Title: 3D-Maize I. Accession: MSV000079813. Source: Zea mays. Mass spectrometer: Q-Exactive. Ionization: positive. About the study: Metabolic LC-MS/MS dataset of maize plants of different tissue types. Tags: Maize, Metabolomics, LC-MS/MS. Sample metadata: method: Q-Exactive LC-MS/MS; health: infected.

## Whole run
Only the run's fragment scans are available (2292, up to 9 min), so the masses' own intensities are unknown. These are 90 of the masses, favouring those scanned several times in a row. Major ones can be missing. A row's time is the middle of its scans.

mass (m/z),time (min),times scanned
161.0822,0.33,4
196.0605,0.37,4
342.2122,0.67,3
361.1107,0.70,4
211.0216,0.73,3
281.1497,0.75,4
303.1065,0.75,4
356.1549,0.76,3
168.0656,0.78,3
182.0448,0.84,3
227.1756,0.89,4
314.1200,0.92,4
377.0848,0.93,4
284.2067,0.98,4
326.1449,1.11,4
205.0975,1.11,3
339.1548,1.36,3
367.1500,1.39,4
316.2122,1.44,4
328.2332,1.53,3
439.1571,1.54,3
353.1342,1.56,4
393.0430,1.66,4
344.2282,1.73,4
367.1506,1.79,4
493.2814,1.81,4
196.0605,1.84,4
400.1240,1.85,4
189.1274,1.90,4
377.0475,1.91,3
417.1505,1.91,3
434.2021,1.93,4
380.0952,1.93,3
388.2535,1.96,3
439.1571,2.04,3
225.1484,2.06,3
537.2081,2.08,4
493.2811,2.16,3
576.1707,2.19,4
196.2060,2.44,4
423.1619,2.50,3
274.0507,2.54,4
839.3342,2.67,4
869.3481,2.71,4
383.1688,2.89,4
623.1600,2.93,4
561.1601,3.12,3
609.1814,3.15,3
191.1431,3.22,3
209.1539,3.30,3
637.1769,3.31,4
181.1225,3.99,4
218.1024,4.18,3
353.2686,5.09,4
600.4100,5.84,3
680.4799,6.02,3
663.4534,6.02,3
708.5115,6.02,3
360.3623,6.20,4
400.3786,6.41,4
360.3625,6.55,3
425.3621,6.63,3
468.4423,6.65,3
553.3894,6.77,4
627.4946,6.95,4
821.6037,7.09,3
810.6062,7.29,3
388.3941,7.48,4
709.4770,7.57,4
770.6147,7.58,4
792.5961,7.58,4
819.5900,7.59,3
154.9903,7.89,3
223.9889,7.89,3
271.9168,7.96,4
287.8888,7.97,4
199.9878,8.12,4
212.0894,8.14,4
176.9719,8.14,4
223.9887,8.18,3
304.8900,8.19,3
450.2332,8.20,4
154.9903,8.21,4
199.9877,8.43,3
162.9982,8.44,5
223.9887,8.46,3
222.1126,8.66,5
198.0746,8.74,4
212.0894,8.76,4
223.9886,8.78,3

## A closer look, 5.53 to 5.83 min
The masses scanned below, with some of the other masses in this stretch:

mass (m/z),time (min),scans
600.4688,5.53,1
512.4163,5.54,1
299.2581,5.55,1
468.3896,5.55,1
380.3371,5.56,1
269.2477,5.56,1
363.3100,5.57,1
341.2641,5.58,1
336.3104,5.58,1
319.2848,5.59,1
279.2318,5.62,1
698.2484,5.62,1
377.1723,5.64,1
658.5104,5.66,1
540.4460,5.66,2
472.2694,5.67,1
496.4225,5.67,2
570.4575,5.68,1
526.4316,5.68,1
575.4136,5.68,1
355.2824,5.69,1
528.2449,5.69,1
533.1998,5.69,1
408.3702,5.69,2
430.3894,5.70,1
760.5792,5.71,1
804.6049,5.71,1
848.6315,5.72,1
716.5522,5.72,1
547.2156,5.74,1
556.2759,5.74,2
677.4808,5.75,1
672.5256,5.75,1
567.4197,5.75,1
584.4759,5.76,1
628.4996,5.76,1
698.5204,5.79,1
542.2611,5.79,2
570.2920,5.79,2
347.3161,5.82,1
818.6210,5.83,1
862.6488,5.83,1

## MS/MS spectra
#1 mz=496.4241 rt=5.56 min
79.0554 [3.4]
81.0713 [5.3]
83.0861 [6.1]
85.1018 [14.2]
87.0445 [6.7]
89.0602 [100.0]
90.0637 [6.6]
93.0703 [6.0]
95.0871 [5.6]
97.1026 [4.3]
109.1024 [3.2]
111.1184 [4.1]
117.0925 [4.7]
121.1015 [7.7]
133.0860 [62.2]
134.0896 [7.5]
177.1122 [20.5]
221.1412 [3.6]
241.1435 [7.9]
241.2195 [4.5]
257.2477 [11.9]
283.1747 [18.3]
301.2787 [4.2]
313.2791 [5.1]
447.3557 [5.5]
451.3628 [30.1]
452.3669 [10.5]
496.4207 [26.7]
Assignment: Tentatively 3,6,9,12,15,18-Hexaoxadotriacontan-1-ol, CCCCCCCCCCCCCCOCCOCCOCCOCCOCCOCCO or a related isomer (C26H54O7, [M+NH4]+). Class: Organooxygen compounds.
Assigned peaks: 83.0861 C6H11+; 85.1018 C6H13+; 87.0445 C4H7O2+; 93.0703 C7H9+; 121.1015 C9H13+; 241.1435 C13H21O4+; 257.2477 C16H33O2+; 283.1747 C12H27O7+; 451.3628 C24H51O7+; 496.4207 precursor

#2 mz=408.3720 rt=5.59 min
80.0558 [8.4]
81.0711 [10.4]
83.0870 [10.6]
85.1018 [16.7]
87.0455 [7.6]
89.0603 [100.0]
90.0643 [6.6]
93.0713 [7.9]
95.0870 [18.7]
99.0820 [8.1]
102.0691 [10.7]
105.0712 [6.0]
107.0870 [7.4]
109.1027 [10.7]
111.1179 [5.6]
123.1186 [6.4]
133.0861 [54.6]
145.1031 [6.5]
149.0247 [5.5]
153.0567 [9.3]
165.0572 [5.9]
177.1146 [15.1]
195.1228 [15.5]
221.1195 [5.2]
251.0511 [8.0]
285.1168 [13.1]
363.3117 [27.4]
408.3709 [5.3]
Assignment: Small ions: 89.0603 C4H9O2+, 85.1018 C6H13+.

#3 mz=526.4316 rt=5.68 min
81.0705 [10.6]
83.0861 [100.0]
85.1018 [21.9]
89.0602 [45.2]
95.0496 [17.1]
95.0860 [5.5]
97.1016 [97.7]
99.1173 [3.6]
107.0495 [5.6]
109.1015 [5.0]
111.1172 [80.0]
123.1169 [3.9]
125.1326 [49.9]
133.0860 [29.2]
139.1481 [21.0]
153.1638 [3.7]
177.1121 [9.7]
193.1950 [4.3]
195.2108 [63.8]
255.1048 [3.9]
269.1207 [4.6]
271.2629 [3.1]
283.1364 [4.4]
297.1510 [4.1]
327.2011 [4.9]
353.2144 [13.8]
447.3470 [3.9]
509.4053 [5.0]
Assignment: Ion C27H60NO8+, likely [M+NH4]+ of C27H56O8; structure open. Class: Organooxygen compounds. A better scan would help confirm this.
Assigned peaks: 81.0705 C6H9+; 83.0861 C6H11+; 85.1018 C6H13+; 95.0496 C6H7O+; 95.0860 C7H11+; 97.1016 C7H13+; 107.0495 C7H7O+; 109.1015 C8H13+; 111.1172 C8H15+; 125.1326 C9H17+; 139.1481 C10H19+; 193.1950 C14H25+; 195.2108 C14H27+; 327.2011 C14H31O8+; 509.4053 C27H57O8+

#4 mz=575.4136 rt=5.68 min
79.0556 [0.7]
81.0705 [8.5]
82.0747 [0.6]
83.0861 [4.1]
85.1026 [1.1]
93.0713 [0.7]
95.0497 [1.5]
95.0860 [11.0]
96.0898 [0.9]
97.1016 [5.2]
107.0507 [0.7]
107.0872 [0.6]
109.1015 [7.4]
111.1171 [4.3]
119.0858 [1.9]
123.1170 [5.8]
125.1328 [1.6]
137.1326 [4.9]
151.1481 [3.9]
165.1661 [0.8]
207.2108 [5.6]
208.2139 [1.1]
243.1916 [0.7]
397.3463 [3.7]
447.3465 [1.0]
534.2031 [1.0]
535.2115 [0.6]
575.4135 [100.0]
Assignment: Ion C29H60NaO9+, likely [M+Na]+ of C29H60O9; structure open. Class: Organooxygen compounds. Another ion of the same compound would help confirm this.
Assigned peaks: 81.0705 C6H9+; 83.0861 C6H11+; 95.0497 C6H7O+; 95.0860 C7H11+; 97.1016 C7H13+; 109.1015 C8H13+; 111.1171 C8H15+; 119.0858 C9H11+; 123.1170 C9H15+; 125.1328 C9H17+; 137.1326 C10H17+; 151.1481 C11H19+; 207.2108 C15H27+; 575.4135 precursor

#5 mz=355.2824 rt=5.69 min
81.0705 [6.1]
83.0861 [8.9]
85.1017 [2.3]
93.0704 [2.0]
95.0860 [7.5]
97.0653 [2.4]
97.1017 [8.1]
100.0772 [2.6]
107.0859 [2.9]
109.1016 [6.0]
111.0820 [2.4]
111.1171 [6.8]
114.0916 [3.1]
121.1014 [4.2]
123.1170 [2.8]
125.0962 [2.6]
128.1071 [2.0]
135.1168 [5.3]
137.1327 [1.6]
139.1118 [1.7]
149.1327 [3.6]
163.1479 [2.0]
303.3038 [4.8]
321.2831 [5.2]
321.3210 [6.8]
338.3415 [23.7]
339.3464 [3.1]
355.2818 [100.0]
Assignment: Small ions: 163.1479 C12H19+, 149.1327 C11H17+, 137.1327 C10H17+, 135.1168 C10H15+, 123.1170 C9H15+, 121.1014 C9H13+, 114.0916 C6H12NO+, 111.1171 C8H15+, 109.1016 C8H13+, 107.0859 C8H11+, 97.1017 C7H13+, 97.0653 C6H9O+, 95.0860 C7H11+, 93.0704 C7H9+, 85.1017 C6H13+, 83.0861 C6H11+, 81.0705 C6H9+.

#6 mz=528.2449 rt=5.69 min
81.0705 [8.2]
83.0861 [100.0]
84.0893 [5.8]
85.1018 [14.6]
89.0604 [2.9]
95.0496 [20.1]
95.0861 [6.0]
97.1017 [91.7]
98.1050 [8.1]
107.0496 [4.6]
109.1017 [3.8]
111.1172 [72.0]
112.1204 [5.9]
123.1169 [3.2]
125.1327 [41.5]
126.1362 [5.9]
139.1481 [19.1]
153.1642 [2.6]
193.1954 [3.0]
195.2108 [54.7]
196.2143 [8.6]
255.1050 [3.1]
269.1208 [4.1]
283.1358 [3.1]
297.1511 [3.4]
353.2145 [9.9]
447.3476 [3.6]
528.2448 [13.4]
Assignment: Tentative composition C26H42NO6S2+.
Assigned peaks: 81.0705 C6H9+; 83.0861 C6H11+; 85.1018 C6H13+; 95.0496 C6H7O+; 95.0861 C7H11+; 97.1017 C7H13+; 107.0496 C7H7O+; 111.1172 C8H15+; 125.1327 C9H17+; 139.1481 C10H19+; 195.2108 C14H27+; 269.1208 C14H21O3S+; 353.2145 C20H33O3S+; 528.2448 precursor

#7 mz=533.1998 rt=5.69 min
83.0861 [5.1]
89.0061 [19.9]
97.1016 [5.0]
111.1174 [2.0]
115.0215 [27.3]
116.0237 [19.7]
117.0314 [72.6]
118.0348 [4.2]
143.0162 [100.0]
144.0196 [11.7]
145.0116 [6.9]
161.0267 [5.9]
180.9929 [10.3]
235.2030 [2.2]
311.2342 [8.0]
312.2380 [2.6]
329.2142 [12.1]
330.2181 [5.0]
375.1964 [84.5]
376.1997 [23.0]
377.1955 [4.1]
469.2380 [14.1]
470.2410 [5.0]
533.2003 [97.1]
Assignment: Small ions: 97.1016 C7H13+, 83.0861 C6H11+.

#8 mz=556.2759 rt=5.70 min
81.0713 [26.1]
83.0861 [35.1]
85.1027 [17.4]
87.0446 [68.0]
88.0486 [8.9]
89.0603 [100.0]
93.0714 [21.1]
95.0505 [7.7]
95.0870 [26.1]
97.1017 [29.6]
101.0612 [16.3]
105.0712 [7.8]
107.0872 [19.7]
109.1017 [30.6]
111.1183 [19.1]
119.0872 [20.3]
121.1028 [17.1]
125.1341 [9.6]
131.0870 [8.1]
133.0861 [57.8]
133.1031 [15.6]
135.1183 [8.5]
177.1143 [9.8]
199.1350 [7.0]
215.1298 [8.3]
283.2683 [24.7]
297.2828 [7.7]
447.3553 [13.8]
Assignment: Tentative composition C27H42NO11+.
Assigned peaks: 83.0861 C6H11+; 87.0446 C4H7O2+; 89.0603 C4H9O2+; 97.1017 C7H13+; 109.1017 C8H13+; 133.0861 C6H13O3+

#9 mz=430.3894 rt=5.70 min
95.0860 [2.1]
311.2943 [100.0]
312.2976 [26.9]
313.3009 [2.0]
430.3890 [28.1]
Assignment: Tentatively bis(2-hydroxyethyl)-methyl-(2-octadecanoyloxyethyl)azanium, CCCCCCCCCCCCCCCCCC(=O)OCC[N+](C)(CCO)CCO or a related isomer (C25H52NO4, [M]+).
Assigned peaks: 311.2943 C20H39O2+; 430.3890 precursor

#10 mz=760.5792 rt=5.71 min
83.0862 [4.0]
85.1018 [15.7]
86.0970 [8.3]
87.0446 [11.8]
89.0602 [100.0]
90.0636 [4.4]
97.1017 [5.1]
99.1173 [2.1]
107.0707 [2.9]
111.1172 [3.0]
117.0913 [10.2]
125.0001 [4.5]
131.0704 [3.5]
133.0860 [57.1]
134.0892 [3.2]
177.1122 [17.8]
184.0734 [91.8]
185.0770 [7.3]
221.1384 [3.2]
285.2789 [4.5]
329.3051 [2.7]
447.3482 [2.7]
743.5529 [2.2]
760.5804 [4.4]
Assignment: Small ions: 117.0913 C6H13O2+, 97.1017 C7H13+, 89.0602 C4H9O2+, 87.0446 C4H7O2+, 86.0970 C5H12N+, 85.1018 C6H13+.

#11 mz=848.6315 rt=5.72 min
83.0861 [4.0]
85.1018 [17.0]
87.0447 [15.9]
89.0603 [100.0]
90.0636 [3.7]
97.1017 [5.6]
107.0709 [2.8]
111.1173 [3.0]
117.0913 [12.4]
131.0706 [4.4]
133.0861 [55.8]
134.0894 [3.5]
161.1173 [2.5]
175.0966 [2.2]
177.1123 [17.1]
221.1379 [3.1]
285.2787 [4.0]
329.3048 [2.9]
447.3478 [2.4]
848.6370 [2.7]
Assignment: Ion C42H90NO15+, likely [M+NH4]+ of C42H86O15; structure open.
Assigned peaks: 85.1018 C6H13+; 87.0447 C4H7O2+; 89.0603 C4H9O2+; 97.1017 C7H13+; 117.0913 C6H13O2+; 131.0706 C6H11O3+; 133.0861 C6H13O3+; 177.1123 C8H17O4+; 848.6370 precursor
Candidates for C42H86O15 [M+NH4]+, with the chance of each: CCCCCCCCCCCCCCOCCOCCOCCOCCOCCOCCOCCOCCOCCOCCOCCOCCOCCOCCO, p=47%; something else, p=53%

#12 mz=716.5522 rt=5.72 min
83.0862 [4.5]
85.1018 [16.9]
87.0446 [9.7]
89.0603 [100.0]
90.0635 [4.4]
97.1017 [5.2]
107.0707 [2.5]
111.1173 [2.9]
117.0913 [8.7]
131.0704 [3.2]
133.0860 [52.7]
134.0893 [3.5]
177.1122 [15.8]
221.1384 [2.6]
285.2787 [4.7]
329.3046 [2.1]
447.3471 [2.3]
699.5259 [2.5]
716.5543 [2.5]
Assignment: Tentatively CCCCCCCCCCCCCCOCCOCCOCCOCCOCCOCCOCCOCCOCCOCCOCCO or a related isomer (C36H74O12, [M+NH4]+).
Assigned peaks: 83.0862 C6H11+; 85.1018 C6H13+; 87.0446 C4H7O2+; 89.0603 C4H9O2+; 97.1017 C7H13+; 117.0913 C6H13O2+; 133.0860 C6H13O3+; 177.1122 C8H17O4+; 285.2787 C18H37O2+; 716.5543 precursor

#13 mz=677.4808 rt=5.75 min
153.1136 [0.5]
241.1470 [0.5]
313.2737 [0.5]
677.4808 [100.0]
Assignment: Ion formula C34H70NaO11+; adduct and structure open. Another ion of the same compound would help confirm this.

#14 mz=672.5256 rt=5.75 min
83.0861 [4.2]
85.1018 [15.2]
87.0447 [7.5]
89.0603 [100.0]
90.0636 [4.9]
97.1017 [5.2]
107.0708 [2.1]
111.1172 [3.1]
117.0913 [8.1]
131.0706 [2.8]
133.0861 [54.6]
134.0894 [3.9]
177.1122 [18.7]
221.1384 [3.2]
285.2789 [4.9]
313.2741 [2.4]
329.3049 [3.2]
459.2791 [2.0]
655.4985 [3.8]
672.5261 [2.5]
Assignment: Ion C34H74NO11+, likely [M+NH4]+ of C34H70O11; structure open.
Assigned peaks: 83.0861 C6H11+; 85.1018 C6H13+; 87.0447 C4H7O2+; 89.0603 C4H9O2+; 97.1017 C7H13+; 117.0913 C6H13O2+; 133.0861 C6H13O3+; 177.1122 C8H17O4+; 285.2789 C18H37O2+; 672.5261 precursor
Candidates for C34H70O11 [M+NH4]+, with the chance of each: CCCCCCCCCCCCCCOCCOCCOCCOCCOCCOCCOCCOCCOCCOCCO, p=28%; CCCCCCCCCCCCC(C)OCCOCCOCCOCCOCCOCCOCCOCCOCCOCCO (in silico), p=5%; something else, p=67%

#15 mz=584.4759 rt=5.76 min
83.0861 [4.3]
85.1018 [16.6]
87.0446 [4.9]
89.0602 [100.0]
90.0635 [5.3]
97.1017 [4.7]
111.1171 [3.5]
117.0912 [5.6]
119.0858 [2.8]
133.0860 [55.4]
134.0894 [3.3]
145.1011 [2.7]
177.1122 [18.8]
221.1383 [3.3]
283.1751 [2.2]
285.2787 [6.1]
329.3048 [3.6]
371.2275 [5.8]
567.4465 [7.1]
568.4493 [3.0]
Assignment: Tentatively CCCCCCCCCCCCCCOCCOCCOCCOCCOCCOCCOCCOCCO or a related isomer (C30H62O9, [M+NH4]+). Class: Organooxygen compounds.
Assigned peaks: 83.0861 C6H11+; 85.1018 C6H13+; 87.0446 C4H7O2+; 89.0602 C4H9O2+; 97.1017 C7H13+; 117.0912 C6H13O2+; 133.0860 C6H13O3+; 177.1122 C8H17O4+; 285.2787 C18H37O2+; 371.2275 C16H35O9+; 567.4465 C30H63O9+

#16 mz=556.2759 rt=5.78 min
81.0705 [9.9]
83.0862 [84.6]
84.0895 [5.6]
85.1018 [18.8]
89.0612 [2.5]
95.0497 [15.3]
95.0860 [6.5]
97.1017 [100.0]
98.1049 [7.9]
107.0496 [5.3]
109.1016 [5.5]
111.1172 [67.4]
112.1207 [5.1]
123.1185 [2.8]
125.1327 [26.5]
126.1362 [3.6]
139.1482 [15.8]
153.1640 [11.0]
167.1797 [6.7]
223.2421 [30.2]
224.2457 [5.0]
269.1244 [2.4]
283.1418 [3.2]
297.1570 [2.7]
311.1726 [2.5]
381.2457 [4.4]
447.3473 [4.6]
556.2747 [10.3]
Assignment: Ion C28H46NO6S2+, likely [M+NH4]+ of C28H42O6S2; structure open. Another ion of the same compound would help confirm this.
Assigned peaks: 81.0705 C6H9+; 83.0862 C6H11+; 85.1018 C6H13+; 95.0497 C6H7O+; 95.0860 C7H11+; 97.1017 C7H13+; 107.0496 C7H7O+; 109.1016 C8H13+; 111.1172 C8H15+; 125.1327 C9H17+; 139.1482 C10H19+; 153.1640 C11H21+; 167.1797 C12H23+; 223.2421 C16H31+; 381.2457 C22H37O3S+; 556.2747 precursor

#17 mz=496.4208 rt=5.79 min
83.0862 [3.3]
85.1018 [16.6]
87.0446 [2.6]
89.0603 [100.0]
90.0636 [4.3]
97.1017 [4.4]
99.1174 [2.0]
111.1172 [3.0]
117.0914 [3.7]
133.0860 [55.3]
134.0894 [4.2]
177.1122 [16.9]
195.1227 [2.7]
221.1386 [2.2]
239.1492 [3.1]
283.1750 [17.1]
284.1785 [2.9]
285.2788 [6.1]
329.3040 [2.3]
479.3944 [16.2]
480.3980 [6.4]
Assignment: Ion C26H58NO7+, likely [M+NH4]+ of C26H54O7; structure open.
Assigned peaks: 85.1018 C6H13+; 97.1017 C7H13+; 283.1750 C12H27O7+; 479.3944 C26H55O7+

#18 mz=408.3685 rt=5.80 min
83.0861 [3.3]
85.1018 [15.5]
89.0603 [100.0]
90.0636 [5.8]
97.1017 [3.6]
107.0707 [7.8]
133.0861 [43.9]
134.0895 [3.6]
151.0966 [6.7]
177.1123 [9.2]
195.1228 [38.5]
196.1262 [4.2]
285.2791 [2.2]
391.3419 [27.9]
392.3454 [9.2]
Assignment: Tentatively 2-[2-[2-(2-tetradecoxyethoxy)ethoxy]ethoxy]ethanol, CCCCCCCCCCCCCCOCCOCCOCCOCCO or a related isomer (C22H46O5, [M+NH4]+). Class: Organooxygen compounds.
Assigned peaks: 85.1018 C6H13+; 107.0707 C4H11O3+; 151.0966 C6H15O4+; 195.1228 C8H19O5+; 391.3419 C22H47O5+

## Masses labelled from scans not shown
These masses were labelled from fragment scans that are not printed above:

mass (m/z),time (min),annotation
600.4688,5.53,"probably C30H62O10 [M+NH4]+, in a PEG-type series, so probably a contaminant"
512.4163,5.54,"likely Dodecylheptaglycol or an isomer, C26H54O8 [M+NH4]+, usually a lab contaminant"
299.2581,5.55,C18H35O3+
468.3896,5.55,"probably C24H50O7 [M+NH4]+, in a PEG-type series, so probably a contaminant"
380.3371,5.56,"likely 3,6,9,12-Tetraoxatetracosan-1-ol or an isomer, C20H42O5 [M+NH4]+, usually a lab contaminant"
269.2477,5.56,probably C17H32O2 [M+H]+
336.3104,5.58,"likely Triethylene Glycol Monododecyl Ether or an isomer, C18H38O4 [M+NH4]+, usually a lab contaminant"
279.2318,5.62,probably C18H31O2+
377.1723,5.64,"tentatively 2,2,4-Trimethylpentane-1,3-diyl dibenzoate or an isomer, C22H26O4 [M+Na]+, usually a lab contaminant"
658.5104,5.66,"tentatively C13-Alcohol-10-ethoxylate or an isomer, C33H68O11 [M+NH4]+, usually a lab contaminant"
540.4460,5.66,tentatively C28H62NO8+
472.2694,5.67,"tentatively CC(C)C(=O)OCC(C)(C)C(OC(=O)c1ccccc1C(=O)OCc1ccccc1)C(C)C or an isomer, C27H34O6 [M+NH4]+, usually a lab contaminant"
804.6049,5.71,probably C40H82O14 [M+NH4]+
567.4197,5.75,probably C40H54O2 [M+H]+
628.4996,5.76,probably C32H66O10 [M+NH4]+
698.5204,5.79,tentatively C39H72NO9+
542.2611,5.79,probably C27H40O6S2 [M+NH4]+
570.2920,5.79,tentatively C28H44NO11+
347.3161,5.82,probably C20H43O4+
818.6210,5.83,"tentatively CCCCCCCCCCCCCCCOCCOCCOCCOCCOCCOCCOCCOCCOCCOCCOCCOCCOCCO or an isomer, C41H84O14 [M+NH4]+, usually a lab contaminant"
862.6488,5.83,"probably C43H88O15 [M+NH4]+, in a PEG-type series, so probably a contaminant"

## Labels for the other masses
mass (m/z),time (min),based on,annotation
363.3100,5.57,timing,"probably [M+H]+ of the molecule that gives 380.3371 (likely 3,6,9,12-Tetraoxatetracosan-1-ol or an isomer), usually a lab contaminant"
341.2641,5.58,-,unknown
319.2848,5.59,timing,"probably [M+H]+ of the molecule that gives 336.3104 (likely Triethylene Glycol Monododecyl Ether or an isomer), usually a lab contaminant"
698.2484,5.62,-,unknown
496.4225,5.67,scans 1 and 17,"tentatively 3,6,9,12,15,18-Hexaoxadotriacontan-1-ol or an isomer, C26H54O7 [M+NH4]+, usually a lab contaminant"
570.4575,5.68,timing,probably [M+NH4]+ of the molecule that gives 575.4136 (C29H60O9)
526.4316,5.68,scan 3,"probably C27H56O8 [M+NH4]+, in a PEG-type series, so probably a contaminant"
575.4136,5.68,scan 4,probably C29H60O9 [M+Na]+
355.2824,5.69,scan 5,unknown
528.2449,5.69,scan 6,tentatively C26H42NO6S2+
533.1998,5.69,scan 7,unknown
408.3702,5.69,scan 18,"tentatively 2-[2-[2-(2-tetradecoxyethoxy)ethoxy]ethoxy]ethanol or an isomer, C22H46O5 [M+NH4]+, usually a lab contaminant"
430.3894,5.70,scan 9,"tentatively bis(2-hydroxyethyl)-methyl-(2-octadecanoyloxyethyl)azanium or an isomer, C25H52NO4 [M]+, usually a lab contaminant"
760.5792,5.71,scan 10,unknown
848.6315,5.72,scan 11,probably C42H86O15 [M+NH4]+
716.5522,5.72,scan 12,"tentatively CCCCCCCCCCCCCCOCCOCCOCCOCCOCCOCCOCCOCCOCCOCCOCCO or an isomer, C36H74O12 [M+NH4]+, usually a lab contaminant"
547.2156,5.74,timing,probably [M+Na]+ of the molecule that gives 542.2611 (C27H40O6S2)
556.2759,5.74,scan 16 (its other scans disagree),probably C28H42O6S2 [M+NH4]+
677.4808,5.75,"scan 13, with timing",probably [M+Na]+ of the molecule that gives 672.5256 (C34H70O11)
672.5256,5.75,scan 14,probably C34H70O11 [M+NH4]+
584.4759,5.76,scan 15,"tentatively CCCCCCCCCCCCCCOCCOCCOCCOCCOCCOCCOCCOCCO or an isomer, C30H62O9 [M+NH4]+, usually a lab contaminant"

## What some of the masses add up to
- At 5.56 min, 2 masses probably come from one molecule, likely 3,6,9,12-Tetraoxatetracosan-1-ol or an isomer (C20H42O5), usually a lab contaminant: 380.3371 [M+NH4]+ and 363.3100 [M+H]+.
- At 5.58 min, 2 masses probably come from one molecule, likely Triethylene Glycol Monododecyl Ether or an isomer (C18H38O4), usually a lab contaminant: 336.3104 [M+NH4]+ and 319.2848 [M+H]+.
- At 5.68 min, 2 masses probably come from one molecule, C29H60O9: 575.4136 [M+Na]+ and 570.4575 [M+NH4]+.
- At 5.75 min, 2 masses probably come from one molecule, C34H70O11: 672.5256 [M+NH4]+ and 677.4808 [M+Na]+.
- At 5.79 min, 2 masses probably come from one molecule, C27H40O6S2: 542.2611 [M+NH4]+ and 547.2156 [M+Na]+.